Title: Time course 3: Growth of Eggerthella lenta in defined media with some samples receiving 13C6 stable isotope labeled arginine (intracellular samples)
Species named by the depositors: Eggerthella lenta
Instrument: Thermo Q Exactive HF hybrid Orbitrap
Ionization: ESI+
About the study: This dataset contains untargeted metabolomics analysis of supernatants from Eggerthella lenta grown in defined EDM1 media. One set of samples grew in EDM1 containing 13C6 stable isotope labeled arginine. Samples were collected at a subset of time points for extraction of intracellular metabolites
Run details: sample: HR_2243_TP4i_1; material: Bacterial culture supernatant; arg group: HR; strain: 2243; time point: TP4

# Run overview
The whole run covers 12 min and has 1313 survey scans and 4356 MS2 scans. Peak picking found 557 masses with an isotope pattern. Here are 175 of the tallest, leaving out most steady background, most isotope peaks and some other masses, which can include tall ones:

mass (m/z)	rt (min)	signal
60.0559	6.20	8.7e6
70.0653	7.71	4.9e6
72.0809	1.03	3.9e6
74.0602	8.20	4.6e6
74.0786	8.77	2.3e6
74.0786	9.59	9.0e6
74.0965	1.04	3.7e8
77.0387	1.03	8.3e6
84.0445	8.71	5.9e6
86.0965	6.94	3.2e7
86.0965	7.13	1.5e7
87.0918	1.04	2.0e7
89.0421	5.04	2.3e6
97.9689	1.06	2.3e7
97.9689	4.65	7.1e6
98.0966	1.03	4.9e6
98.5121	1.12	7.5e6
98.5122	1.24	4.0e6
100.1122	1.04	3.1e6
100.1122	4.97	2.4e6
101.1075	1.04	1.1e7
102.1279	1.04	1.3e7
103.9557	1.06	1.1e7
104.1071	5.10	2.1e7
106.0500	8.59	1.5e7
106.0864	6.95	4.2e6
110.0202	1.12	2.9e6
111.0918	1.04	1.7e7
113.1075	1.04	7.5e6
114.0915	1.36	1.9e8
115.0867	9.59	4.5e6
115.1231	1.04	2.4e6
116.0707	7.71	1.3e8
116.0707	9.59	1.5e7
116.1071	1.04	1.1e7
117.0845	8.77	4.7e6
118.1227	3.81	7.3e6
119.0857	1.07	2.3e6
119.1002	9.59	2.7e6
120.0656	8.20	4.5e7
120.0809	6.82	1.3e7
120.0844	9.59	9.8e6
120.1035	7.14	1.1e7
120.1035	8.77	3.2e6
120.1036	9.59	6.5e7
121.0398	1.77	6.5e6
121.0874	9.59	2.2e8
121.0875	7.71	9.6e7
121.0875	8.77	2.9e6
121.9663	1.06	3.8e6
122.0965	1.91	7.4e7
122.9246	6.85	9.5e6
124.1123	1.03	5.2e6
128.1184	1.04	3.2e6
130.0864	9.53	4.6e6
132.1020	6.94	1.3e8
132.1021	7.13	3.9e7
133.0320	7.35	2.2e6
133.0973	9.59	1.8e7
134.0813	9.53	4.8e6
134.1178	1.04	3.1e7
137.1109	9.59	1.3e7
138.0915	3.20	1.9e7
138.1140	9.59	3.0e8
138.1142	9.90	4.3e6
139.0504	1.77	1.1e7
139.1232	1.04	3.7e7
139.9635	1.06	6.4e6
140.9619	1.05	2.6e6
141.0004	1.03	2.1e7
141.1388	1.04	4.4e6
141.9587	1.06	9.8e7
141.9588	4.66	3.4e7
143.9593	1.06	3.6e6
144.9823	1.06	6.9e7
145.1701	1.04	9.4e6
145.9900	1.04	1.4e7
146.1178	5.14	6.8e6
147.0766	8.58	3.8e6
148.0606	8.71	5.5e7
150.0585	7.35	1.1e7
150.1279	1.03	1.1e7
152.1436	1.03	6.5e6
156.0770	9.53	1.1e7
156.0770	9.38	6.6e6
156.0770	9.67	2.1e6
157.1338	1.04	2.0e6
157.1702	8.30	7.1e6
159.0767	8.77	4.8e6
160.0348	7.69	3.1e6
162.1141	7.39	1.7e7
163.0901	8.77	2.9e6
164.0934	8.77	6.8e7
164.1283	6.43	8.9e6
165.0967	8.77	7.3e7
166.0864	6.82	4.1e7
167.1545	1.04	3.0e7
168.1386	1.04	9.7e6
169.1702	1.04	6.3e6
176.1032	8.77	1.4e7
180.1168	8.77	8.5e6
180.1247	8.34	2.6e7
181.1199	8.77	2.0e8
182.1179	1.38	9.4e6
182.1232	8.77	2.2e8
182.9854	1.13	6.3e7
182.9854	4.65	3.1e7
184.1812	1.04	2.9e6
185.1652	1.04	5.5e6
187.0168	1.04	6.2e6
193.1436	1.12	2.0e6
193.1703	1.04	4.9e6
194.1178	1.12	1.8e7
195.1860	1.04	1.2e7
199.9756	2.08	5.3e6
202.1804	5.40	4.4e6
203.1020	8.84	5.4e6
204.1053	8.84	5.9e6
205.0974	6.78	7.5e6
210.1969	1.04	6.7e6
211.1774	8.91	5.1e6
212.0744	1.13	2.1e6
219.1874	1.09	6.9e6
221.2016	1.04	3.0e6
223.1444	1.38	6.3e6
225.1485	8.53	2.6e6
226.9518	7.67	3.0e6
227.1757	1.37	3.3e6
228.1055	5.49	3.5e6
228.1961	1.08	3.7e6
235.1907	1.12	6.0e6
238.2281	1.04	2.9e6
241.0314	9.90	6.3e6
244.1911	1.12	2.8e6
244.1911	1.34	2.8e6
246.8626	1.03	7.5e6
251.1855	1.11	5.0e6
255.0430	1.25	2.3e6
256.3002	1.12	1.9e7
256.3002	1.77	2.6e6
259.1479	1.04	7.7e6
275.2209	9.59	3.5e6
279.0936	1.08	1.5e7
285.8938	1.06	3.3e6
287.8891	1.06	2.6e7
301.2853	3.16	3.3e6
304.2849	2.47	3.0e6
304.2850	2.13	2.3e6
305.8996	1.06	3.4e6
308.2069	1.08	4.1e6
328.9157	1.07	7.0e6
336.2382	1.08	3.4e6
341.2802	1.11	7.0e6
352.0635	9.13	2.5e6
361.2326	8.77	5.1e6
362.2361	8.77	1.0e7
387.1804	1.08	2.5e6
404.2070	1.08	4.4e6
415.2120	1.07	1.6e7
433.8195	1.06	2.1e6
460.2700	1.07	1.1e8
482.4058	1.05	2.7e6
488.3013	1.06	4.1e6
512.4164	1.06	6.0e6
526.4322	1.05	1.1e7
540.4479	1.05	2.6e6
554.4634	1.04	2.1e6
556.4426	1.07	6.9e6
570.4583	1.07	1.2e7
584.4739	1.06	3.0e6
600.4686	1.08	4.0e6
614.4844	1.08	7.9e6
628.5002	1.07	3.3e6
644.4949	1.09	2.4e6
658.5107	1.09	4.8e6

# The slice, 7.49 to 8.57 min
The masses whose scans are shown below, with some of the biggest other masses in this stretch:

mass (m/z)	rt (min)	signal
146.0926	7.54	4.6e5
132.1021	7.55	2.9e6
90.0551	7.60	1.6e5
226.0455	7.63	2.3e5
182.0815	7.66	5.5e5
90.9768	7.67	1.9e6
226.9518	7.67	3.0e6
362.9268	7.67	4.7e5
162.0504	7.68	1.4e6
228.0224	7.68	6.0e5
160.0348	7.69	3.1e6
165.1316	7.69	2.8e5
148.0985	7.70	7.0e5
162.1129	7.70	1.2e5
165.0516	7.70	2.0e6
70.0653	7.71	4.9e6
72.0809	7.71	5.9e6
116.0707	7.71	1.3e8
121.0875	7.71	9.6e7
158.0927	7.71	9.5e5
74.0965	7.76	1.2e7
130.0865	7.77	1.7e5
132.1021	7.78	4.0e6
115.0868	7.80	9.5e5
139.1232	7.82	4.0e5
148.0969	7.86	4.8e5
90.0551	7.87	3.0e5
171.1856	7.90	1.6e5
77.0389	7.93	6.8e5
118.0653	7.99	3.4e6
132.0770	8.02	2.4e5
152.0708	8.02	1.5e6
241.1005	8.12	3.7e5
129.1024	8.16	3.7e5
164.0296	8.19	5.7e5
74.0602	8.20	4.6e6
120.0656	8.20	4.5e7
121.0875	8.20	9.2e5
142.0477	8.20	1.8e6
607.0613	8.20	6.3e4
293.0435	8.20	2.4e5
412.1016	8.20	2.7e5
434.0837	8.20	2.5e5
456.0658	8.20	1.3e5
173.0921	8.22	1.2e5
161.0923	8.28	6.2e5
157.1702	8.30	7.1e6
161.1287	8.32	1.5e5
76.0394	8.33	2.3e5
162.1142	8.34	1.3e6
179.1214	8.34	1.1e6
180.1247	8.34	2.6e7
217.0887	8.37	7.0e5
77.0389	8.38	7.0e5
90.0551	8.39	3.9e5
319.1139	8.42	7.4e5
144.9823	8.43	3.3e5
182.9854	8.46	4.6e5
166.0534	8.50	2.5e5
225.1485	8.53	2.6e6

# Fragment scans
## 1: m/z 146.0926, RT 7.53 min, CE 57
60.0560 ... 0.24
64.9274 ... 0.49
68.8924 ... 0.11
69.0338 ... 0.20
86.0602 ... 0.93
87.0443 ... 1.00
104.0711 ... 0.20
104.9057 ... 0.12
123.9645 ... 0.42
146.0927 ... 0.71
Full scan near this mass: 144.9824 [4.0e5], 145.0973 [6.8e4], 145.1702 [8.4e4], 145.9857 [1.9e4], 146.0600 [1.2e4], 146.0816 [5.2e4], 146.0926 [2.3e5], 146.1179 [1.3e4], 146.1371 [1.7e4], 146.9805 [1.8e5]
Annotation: Ion C5H12N3O2+, likely [M+H]+ of C5H11N3O2; structure open. (p = 0.99). Likely class: Carboxylic acids and derivatives.
Annotated peaks:
  m/z 69.0338 C4H5O+ (CH7N3O lost)
  m/z 86.0602 C4H8NO+ (CH4N2O lost)
  m/z 87.0443 C4H7O2+ (CH5N3 lost)
  m/z 104.0711 C4H10NO2+ (CH2N2 lost)
  m/z 146.0927 precursor

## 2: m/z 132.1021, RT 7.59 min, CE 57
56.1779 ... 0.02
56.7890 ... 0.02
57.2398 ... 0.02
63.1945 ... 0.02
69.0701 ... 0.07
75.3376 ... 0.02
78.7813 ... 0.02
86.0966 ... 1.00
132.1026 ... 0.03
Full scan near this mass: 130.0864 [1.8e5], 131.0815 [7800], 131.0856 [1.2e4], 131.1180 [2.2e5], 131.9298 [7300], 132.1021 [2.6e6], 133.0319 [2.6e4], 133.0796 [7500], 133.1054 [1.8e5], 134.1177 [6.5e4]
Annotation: Tentatively Isoleucine, CCC(C)C(N)C(=O)O or a related isomer (C6H13NO2, [M+H]+). (p = 0.53). Likely class: Carboxylic acids and derivatives.
Annotated peaks:
  m/z 69.0701 C5H9+ (CH5NO2 lost)
  m/z 86.0966 C5H12N+ (CH2O2 lost)
  m/z 132.1026 precursor

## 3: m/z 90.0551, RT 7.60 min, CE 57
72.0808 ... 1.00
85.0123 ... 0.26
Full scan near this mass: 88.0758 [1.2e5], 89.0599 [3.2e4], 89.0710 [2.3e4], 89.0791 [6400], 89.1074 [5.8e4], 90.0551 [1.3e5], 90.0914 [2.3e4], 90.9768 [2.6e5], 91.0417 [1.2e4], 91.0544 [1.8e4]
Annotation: The ion is C3H8NO2+. A better scan would help confirm this. Much of the strong signal is not assigned to this ion.

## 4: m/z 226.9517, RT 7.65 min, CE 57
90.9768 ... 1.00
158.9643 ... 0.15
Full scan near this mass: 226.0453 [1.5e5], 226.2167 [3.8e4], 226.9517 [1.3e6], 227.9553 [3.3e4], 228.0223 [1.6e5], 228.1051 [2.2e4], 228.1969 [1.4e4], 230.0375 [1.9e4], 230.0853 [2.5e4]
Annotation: Likely salt cluster ion. (p = 0.97)

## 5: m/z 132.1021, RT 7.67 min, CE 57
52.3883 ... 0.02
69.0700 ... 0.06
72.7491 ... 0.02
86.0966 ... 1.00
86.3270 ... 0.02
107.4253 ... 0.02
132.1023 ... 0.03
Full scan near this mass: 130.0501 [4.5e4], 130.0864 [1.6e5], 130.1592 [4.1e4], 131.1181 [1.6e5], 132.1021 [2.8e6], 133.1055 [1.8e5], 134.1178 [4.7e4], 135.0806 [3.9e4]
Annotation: Tentatively Isoleucine, CCC(C)C(N)C(=O)O or a related isomer (C6H13NO2, [M+H]+). (p = 0.53). Likely class: Carboxylic acids and derivatives.
Annotated peaks:
  m/z 69.0700 C5H9+ (CH5NO2 lost)
  m/z 86.0966 C5H12N+ (CH2O2 lost)
  m/z 132.1023 precursor

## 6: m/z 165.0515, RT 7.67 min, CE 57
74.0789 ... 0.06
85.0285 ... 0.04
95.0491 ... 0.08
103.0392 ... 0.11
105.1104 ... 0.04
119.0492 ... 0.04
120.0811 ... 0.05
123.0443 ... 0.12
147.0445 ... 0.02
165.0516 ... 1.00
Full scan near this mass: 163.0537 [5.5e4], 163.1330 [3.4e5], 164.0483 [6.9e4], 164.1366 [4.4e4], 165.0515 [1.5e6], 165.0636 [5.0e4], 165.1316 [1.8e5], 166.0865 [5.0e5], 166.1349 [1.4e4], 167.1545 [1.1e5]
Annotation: By mass alone: 123.0443 C7H7O2+, 103.0392 C4H7O3+, 95.0491 C6H7O+, 85.0285 C4H5O2+.

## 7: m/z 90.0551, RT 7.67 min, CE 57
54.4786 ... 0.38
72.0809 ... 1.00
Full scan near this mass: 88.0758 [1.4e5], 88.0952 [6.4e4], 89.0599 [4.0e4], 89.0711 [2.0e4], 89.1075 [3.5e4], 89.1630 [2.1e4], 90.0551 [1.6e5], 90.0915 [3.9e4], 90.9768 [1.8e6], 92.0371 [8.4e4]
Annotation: The ion is C3H8NO2+. A better scan would help confirm this. Much of the strong signal is not assigned to this ion.

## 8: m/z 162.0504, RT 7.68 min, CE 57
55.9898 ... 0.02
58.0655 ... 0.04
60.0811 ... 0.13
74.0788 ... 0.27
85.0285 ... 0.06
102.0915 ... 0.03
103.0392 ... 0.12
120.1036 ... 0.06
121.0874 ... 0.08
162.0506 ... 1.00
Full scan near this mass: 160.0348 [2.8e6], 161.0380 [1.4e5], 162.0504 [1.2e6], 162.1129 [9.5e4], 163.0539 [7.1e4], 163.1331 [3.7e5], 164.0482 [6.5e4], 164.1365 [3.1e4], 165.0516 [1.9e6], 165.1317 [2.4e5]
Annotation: By mass alone: 85.0285 C4H5O2+.

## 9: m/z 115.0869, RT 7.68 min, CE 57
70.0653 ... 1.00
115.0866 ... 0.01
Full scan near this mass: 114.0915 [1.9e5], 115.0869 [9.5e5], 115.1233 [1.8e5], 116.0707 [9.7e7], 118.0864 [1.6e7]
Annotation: The ion is C5H11N2O+. (p = 0.98). Likely class: Carboxylic acids and derivatives. A better scan would help confirm this.
Annotated peaks:
  m/z 70.0653 C4H8N+ (CH3NO lost)
  m/z 115.0866 precursor
Candidates, with the chance of each:
  3-aminopiperidin-2-one, NC1CCCNC1=O as [M+H]+ 0.31
  Ornithine, NCCCC(N)C(=O)O as [M+H-H2O]+ 0.25
  prolinamide, NC(=O)C1CCCN1 as [M+H]+ 0.06
  none of these 0.38

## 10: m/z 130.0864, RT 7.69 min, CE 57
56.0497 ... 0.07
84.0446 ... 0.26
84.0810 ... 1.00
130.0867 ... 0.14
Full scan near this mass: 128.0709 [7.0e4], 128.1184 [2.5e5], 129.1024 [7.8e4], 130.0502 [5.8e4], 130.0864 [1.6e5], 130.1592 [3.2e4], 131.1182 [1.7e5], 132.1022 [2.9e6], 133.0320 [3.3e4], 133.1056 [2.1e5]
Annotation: [M+H]+ of C6H11NO2; best candidate, uncertain: Pipecolic acid, O=C(O)C1CCCCN1. (p = 0.70). Likely class: Carboxylic acids and derivatives.
Annotated peaks:
  m/z 56.0497 C3H6N+ (C3H6O2 lost)
  m/z 84.0446 C4H6NO+ (C2H6O lost)
  m/z 84.0810 C5H10N+ (CH2O2 lost)
  m/z 130.0867 precursor
Candidates for C6H11NO2 [M+H]+, with the chance of each:
  Pipecolic acid, O=C(O)C1CCCCN1 0.70
  none of these 0.30

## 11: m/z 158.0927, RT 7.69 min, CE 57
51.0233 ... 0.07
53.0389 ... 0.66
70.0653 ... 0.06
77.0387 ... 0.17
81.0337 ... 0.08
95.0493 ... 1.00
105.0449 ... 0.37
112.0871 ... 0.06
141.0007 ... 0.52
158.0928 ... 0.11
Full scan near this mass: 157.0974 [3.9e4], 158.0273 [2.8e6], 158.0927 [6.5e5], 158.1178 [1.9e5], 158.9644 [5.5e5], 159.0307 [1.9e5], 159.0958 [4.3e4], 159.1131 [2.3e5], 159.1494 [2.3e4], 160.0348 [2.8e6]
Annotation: Ion C6H12N3O2+, likely [M+H]+ of C6H11N3O2; structure open. The spectrum may be mixed.

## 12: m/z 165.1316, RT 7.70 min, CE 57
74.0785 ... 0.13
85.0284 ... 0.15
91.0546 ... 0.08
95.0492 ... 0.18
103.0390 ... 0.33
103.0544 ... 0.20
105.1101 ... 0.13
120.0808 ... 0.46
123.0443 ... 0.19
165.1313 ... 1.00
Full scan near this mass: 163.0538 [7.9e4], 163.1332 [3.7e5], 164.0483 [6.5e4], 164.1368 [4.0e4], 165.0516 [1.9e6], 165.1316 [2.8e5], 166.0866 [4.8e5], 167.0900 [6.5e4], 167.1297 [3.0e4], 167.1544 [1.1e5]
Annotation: No annotation. The spectrum may be mixed.

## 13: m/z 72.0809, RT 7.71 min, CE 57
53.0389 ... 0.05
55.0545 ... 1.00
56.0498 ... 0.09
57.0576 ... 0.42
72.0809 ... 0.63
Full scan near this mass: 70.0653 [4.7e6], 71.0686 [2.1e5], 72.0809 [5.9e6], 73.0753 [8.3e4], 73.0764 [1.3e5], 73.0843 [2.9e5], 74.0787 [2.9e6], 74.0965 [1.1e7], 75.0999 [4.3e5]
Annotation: Ion C4H10N+, likely [M+H]+ of C4H9N; structure open. (p = 0.92).
Annotated peaks:
  m/z 55.0545 C4H7+ (NH3 lost)
  m/z 56.0498 C3H6N+ (CH4 lost)
  m/z 72.0809 precursor
Candidates, with the chance of each:
  Pyrrolidine, C1CCNC1 as [M+H]+ 0.42
  1-amino-2-methylpropan-2-ol, CC(C)(O)CN as [M+H-H2O]+ 0.05
  none of these 0.53

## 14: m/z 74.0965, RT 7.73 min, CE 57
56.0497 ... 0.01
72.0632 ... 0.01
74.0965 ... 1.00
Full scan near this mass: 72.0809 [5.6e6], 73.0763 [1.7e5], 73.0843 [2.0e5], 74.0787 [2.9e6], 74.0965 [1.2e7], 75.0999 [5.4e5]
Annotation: Tentative composition C4H12N+. A better scan would help confirm this.

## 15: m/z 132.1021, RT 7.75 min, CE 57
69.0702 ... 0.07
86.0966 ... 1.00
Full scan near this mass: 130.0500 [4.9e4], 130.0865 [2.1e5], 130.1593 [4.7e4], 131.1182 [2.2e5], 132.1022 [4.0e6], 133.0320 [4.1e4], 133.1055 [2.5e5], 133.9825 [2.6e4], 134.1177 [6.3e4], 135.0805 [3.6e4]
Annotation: Tentatively Isoleucine, CCC(C)C(N)C(=O)O or a related isomer (C6H13NO2, [M+H]+). (p = 0.53). Likely class: Carboxylic acids and derivatives.
Annotated peaks:
  m/z 69.0702 C5H9+ (CH5NO2 lost)
  m/z 86.0966 C5H12N+ (CH2O2 lost)

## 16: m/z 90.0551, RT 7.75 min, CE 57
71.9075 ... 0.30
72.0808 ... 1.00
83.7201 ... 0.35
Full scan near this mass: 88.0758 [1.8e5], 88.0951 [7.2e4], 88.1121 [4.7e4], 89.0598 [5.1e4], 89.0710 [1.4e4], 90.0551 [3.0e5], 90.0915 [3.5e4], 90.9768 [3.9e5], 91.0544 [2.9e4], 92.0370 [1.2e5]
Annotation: The ion is C3H8NO2+. A better scan would help confirm this. Much of the strong signal is not assigned to this ion.

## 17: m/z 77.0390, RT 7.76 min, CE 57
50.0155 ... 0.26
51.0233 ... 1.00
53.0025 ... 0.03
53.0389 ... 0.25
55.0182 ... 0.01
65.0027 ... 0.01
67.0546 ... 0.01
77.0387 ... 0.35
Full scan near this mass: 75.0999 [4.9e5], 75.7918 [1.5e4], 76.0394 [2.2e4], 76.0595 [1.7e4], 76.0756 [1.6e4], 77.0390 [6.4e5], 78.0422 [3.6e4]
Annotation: [M+H-H2O]+ of C6H6O; best candidate, uncertain: Phenol, Oc1ccccc1. (p = 0.61).
Annotated peaks:
  m/z 50.0155 C4H2+•
  m/z 51.0233 C4H3+ (C2H2 lost)
  m/z 77.0387 precursor
Candidates for C6H6O [M+H-H2O]+, with the chance of each:
  Phenol, Oc1ccccc1 0.61
  none of these 0.39

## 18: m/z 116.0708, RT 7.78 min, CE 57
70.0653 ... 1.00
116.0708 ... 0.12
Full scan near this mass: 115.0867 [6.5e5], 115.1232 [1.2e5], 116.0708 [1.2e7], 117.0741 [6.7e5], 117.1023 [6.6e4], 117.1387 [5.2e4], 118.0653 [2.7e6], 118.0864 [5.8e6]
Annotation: Ion C5H10NO2+, likely [M+H]+ of C5H9NO2; structure open. (p = 0.71). Likely class: Carboxylic acids and derivatives. A better scan would help confirm this.
Annotated peaks:
  m/z 70.0653 C4H8N+ (CH2O2 lost)
  m/z 116.0708 precursor
Candidates for C5H9NO2 [M+H]+, with the chance of each:
  Proline, O=C(O)C1CCCN1 0.31
  none of these 0.69

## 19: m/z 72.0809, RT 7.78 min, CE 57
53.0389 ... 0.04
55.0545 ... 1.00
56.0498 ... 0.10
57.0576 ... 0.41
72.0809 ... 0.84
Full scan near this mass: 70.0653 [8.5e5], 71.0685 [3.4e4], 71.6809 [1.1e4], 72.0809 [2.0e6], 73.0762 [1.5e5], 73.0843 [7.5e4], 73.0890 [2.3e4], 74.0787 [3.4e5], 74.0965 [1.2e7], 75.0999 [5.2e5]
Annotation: Ion C4H10N+, likely [M+H]+ of C4H9N; structure open. (p = 0.92).
Annotated peaks:
  m/z 55.0545 C4H7+ (NH3 lost)
  m/z 56.0498 C3H6N+ (CH4 lost)
  m/z 72.0809 precursor
Candidates, with the chance of each:
  Pyrrolidine, C1CCNC1 as [M+H]+ 0.42
  1-amino-2-methylpropan-2-ol, CC(C)(O)CN as [M+H-H2O]+ 0.05
  none of these 0.53

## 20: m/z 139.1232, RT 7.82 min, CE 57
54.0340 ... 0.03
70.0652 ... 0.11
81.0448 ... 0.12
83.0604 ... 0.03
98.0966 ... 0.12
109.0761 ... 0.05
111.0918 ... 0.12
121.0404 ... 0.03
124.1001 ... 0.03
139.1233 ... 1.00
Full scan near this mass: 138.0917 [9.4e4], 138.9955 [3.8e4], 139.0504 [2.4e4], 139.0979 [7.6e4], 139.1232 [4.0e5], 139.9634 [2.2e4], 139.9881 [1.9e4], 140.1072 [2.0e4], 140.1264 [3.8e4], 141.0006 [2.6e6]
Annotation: The ion is C8H15N2+. (p = 0.99).
Annotated peaks:
  m/z 54.0340 C3H4N+ (C5H11N lost)
  m/z 70.0652 C4H8N+ (C4H7N lost)
  m/z 81.0448 C4H5N2+ (C4H10 lost)
  m/z 83.0604 C4H7N2+ (C4H8 lost)
  m/z 98.0966 C6H12N+ (C2H3N lost)
  m/z 109.0761 C6H9N2+ (C2H6 lost)
  m/z 111.0918 C6H11N2+ (C2H4 lost)
  m/z 139.1233 precursor

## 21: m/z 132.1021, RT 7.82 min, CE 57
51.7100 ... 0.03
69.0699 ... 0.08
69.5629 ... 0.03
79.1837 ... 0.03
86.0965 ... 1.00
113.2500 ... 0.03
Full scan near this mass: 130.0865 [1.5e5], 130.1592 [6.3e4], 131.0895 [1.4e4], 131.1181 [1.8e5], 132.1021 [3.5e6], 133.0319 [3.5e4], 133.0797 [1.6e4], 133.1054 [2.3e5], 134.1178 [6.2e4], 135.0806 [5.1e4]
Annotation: Tentatively Isoleucine, CCC(C)C(N)C(=O)O or a related isomer (C6H13NO2, [M+H]+). (p = 0.53). Likely class: Carboxylic acids and derivatives.
Annotated peaks:
  m/z 69.0699 C5H9+ (CH5NO2 lost)
  m/z 86.0965 C5H12N+ (CH2O2 lost)

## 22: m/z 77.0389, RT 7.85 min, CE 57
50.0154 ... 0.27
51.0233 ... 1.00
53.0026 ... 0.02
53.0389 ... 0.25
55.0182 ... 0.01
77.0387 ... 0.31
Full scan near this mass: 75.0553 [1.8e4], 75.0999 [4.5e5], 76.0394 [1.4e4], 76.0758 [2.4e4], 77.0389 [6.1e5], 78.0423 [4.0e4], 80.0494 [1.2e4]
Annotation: The ion is C6H5+. May be an in-source fragment. (p = 0.91).
Annotated peaks:
  m/z 50.0154 C4H2+•
  m/z 51.0233 C4H3+ (C2H2 lost)
  m/z 77.0387 precursor

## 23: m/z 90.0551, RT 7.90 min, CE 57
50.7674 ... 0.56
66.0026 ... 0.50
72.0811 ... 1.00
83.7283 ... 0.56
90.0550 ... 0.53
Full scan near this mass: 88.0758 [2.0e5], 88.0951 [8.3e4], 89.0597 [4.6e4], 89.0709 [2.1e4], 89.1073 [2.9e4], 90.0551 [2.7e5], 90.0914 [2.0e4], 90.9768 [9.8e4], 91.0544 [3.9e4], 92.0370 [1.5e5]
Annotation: The ion is C3H8NO2+. A better scan would help confirm this. Much of the strong signal is not assigned to this ion.

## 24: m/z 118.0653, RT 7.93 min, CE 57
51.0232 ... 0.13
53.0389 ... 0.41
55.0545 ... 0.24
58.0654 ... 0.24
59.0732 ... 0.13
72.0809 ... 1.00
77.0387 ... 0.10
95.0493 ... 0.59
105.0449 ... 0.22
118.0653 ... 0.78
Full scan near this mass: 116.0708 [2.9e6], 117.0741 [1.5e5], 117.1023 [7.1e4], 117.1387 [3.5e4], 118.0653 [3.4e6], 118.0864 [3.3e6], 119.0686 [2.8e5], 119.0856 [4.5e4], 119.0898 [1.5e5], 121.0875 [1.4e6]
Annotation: The ion is C8H8N+. The spectrum may be mixed.

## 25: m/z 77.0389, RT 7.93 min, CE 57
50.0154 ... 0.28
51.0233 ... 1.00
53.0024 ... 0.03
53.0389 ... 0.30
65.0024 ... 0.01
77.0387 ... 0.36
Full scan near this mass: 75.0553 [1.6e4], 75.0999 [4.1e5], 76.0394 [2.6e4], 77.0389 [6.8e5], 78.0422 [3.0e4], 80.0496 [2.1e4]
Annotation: The ion is C6H5+. May be an in-source fragment. (p = 0.91).
Annotated peaks:
  m/z 50.0154 C4H2+•
  m/z 51.0233 C4H3+ (C2H2 lost)
  m/z 77.0387 precursor

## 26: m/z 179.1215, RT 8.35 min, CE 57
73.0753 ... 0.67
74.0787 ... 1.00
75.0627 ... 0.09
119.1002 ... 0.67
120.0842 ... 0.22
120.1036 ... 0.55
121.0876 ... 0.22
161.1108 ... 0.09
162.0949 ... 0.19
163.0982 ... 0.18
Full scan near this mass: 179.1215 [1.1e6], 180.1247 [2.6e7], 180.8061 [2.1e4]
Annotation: Precursor loses NH3 to 162.0949, C2H4O2 to 119.1002.

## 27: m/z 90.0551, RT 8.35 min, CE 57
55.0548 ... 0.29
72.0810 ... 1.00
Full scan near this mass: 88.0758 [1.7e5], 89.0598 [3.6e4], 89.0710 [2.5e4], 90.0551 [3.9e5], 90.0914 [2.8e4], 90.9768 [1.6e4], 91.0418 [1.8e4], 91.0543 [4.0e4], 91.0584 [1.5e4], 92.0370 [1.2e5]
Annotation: The ion is C3H8NO2+. Much of the strong signal is not assigned to this ion.

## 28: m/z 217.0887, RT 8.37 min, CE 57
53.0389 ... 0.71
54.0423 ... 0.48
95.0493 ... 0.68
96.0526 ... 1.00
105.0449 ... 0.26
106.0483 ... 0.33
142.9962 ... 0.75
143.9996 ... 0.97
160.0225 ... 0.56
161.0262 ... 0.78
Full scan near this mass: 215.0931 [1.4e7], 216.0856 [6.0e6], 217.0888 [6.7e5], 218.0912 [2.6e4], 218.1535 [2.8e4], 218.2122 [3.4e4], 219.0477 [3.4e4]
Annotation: Probably not a sample metabolite as such: magnesium adduct ion, MgC4H16N3O4Na+. (p = 0.55)

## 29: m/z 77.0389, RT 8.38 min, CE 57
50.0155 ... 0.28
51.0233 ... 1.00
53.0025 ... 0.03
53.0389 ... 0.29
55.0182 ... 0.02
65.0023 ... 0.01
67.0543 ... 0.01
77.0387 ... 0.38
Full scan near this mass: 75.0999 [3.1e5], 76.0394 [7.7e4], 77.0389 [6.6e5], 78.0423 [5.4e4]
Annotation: Tentative composition C6H5+. May be an in-source fragment. (p = 0.67).
Annotated peaks:
  m/z 50.0155 C4H2+•
  m/z 51.0233 C4H3+ (C2H2 lost)
  m/z 77.0387 precursor

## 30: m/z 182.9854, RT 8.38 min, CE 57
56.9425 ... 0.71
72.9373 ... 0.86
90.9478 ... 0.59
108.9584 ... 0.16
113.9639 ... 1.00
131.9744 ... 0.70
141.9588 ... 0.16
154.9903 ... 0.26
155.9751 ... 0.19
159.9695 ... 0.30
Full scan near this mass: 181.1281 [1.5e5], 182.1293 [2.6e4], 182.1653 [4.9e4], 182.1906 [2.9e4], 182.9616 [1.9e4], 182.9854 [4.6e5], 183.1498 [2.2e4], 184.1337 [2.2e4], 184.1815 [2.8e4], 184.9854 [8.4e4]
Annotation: Likely inorganic or metal-containing ion. (p = 0.80)

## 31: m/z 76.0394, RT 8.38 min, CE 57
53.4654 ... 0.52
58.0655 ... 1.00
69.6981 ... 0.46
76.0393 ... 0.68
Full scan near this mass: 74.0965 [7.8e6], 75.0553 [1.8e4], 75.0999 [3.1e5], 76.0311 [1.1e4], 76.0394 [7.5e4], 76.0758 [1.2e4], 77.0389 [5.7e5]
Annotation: Tentative composition C2H6NO2+. A better scan would help confirm this.

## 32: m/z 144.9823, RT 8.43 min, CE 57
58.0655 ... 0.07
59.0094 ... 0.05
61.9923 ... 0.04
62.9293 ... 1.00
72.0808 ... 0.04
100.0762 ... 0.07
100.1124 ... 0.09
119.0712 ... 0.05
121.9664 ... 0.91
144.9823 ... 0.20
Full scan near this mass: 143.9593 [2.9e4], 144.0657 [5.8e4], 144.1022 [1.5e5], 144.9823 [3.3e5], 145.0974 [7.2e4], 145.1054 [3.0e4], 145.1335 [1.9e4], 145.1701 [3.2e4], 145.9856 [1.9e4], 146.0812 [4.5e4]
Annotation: Likely inorganic or metal-containing ion. A better scan would help confirm this. (p = 0.78)

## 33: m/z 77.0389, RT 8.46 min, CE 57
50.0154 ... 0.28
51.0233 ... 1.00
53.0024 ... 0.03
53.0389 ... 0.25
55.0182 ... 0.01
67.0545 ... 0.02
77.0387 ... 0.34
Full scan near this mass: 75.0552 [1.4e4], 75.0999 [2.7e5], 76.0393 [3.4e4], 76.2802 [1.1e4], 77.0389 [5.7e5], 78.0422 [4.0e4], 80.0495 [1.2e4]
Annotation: The ion is C6H5+. May be an in-source fragment. (p = 0.91).
Annotated peaks:
  m/z 50.0154 C4H2+•
  m/z 51.0233 C4H3+ (C2H2 lost)
  m/z 77.0387 precursor

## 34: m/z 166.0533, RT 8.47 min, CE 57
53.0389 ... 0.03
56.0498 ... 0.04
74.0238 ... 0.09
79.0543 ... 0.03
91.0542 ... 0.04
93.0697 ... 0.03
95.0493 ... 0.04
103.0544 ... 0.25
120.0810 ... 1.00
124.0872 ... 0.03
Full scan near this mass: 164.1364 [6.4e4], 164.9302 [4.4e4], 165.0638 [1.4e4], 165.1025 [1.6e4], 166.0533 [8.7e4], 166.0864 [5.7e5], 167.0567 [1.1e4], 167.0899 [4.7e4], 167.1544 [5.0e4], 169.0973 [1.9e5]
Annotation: Tentative composition C5H12NO3S+. Much of the strong signal is not assigned to this ion. The spectrum may be mixed.

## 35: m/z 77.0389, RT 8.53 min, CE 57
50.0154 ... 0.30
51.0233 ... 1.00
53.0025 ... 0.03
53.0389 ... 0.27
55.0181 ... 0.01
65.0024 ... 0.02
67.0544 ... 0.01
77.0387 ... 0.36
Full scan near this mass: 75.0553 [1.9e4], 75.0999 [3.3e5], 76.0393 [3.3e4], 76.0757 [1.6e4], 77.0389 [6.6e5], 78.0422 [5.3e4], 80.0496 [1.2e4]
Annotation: Tentative composition C6H5+. May be an in-source fragment. (p = 0.67).
Annotated peaks:
  m/z 50.0154 C4H2+•
  m/z 51.0233 C4H3+ (C2H2 lost)
  m/z 77.0387 precursor

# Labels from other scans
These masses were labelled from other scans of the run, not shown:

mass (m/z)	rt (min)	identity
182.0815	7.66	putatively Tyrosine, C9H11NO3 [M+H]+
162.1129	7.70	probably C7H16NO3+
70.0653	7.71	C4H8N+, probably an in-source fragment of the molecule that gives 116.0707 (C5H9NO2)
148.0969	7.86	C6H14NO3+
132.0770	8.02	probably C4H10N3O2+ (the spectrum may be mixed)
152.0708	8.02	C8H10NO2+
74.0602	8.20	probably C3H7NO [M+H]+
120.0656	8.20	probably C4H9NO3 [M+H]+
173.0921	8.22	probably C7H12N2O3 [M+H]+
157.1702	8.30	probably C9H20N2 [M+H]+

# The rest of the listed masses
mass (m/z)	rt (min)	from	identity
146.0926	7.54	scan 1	probably C5H11N3O2 [M+H]+
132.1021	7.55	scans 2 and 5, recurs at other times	tentatively Isoleucine or an isomer, C6H13NO2 [M+H]+ (perhaps background, or a peak's tail)
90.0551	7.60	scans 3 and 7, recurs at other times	probably C3H8NO2+ (the spectrum may be mixed) (perhaps background, or a peak's tail)
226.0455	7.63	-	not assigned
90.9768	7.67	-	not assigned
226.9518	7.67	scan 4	probably a salt cluster ion
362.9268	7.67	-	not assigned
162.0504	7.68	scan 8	not assigned
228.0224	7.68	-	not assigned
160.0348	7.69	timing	probably [M+2Na-H]+ of the molecule that gives 116.0707 (C5H9NO2)
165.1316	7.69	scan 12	not assigned
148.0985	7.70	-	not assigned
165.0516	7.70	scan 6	not assigned
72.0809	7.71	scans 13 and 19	probably C4H9N [M+H]+
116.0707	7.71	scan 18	probably C5H9NO2 [M+H]+
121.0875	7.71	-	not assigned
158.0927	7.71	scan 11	probably C6H11N3O2 [M+H]+ (the spectrum may be mixed)
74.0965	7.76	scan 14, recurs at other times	tentatively C4H12N+ (perhaps background, or a peak's tail)
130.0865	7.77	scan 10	tentatively Pipecolic acid, C6H11NO2 [M+H]+
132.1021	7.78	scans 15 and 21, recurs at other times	tentatively Isoleucine or an isomer, C6H13NO2 [M+H]+ (perhaps background, or a peak's tail)
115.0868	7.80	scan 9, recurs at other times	probably C5H11N2O+ (perhaps background, or a peak's tail)
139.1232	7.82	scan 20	C8H15N2+
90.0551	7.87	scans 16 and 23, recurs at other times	probably C3H8NO2+ (the spectrum may be mixed) (perhaps background, or a peak's tail)
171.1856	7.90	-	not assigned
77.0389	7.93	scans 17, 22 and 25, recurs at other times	tentatively Phenol, C6H6O [M+H-H2O]+ (perhaps background, or a peak's tail)
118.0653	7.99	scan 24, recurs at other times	probably C8H8N+ (the spectrum may be mixed) (perhaps background, or a peak's tail)
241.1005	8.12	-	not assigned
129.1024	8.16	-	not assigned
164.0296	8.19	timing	probably [M+2Na-H]+ of the molecule that gives 120.0656 (C4H9NO3)
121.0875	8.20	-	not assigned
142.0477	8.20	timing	probably [M+Na]+ of the molecule that gives 120.0656 (C4H9NO3)
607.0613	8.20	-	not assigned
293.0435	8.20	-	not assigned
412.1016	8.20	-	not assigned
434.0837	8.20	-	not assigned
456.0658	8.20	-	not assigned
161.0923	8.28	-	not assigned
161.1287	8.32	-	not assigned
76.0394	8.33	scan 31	tentatively C2H6NO2+
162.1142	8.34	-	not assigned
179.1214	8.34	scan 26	not assigned
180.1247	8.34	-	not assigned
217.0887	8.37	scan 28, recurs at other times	probably a magnesium adduct ion (perhaps background, or a peak's tail)
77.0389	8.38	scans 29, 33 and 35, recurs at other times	tentatively C6H5+ (perhaps background, or a peak's tail)
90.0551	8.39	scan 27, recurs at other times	probably C3H8NO2+ (the spectrum may be mixed) (perhaps background, or a peak's tail)
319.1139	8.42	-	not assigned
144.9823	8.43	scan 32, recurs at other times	probably an inorganic or metal-containing ion (perhaps background, or a peak's tail)
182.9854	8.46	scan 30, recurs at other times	probably an inorganic or metal-containing ion (perhaps background, or a peak's tail)
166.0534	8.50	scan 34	tentatively C5H12NO3S+ (the spectrum may be mixed)
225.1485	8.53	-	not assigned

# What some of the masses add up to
- At 7.71 min, 3 masses probably come from one molecule, C5H9NO2: 116.0707 [M+H]+, 160.0348 [M+2Na-H]+ and 70.0653 fragment.
- At 8.20 min, 3 masses probably come from one molecule, C4H9NO3: 120.0656 [M+H]+, 142.0477 [M+Na]+ and 164.0296 [M+2Na-H]+.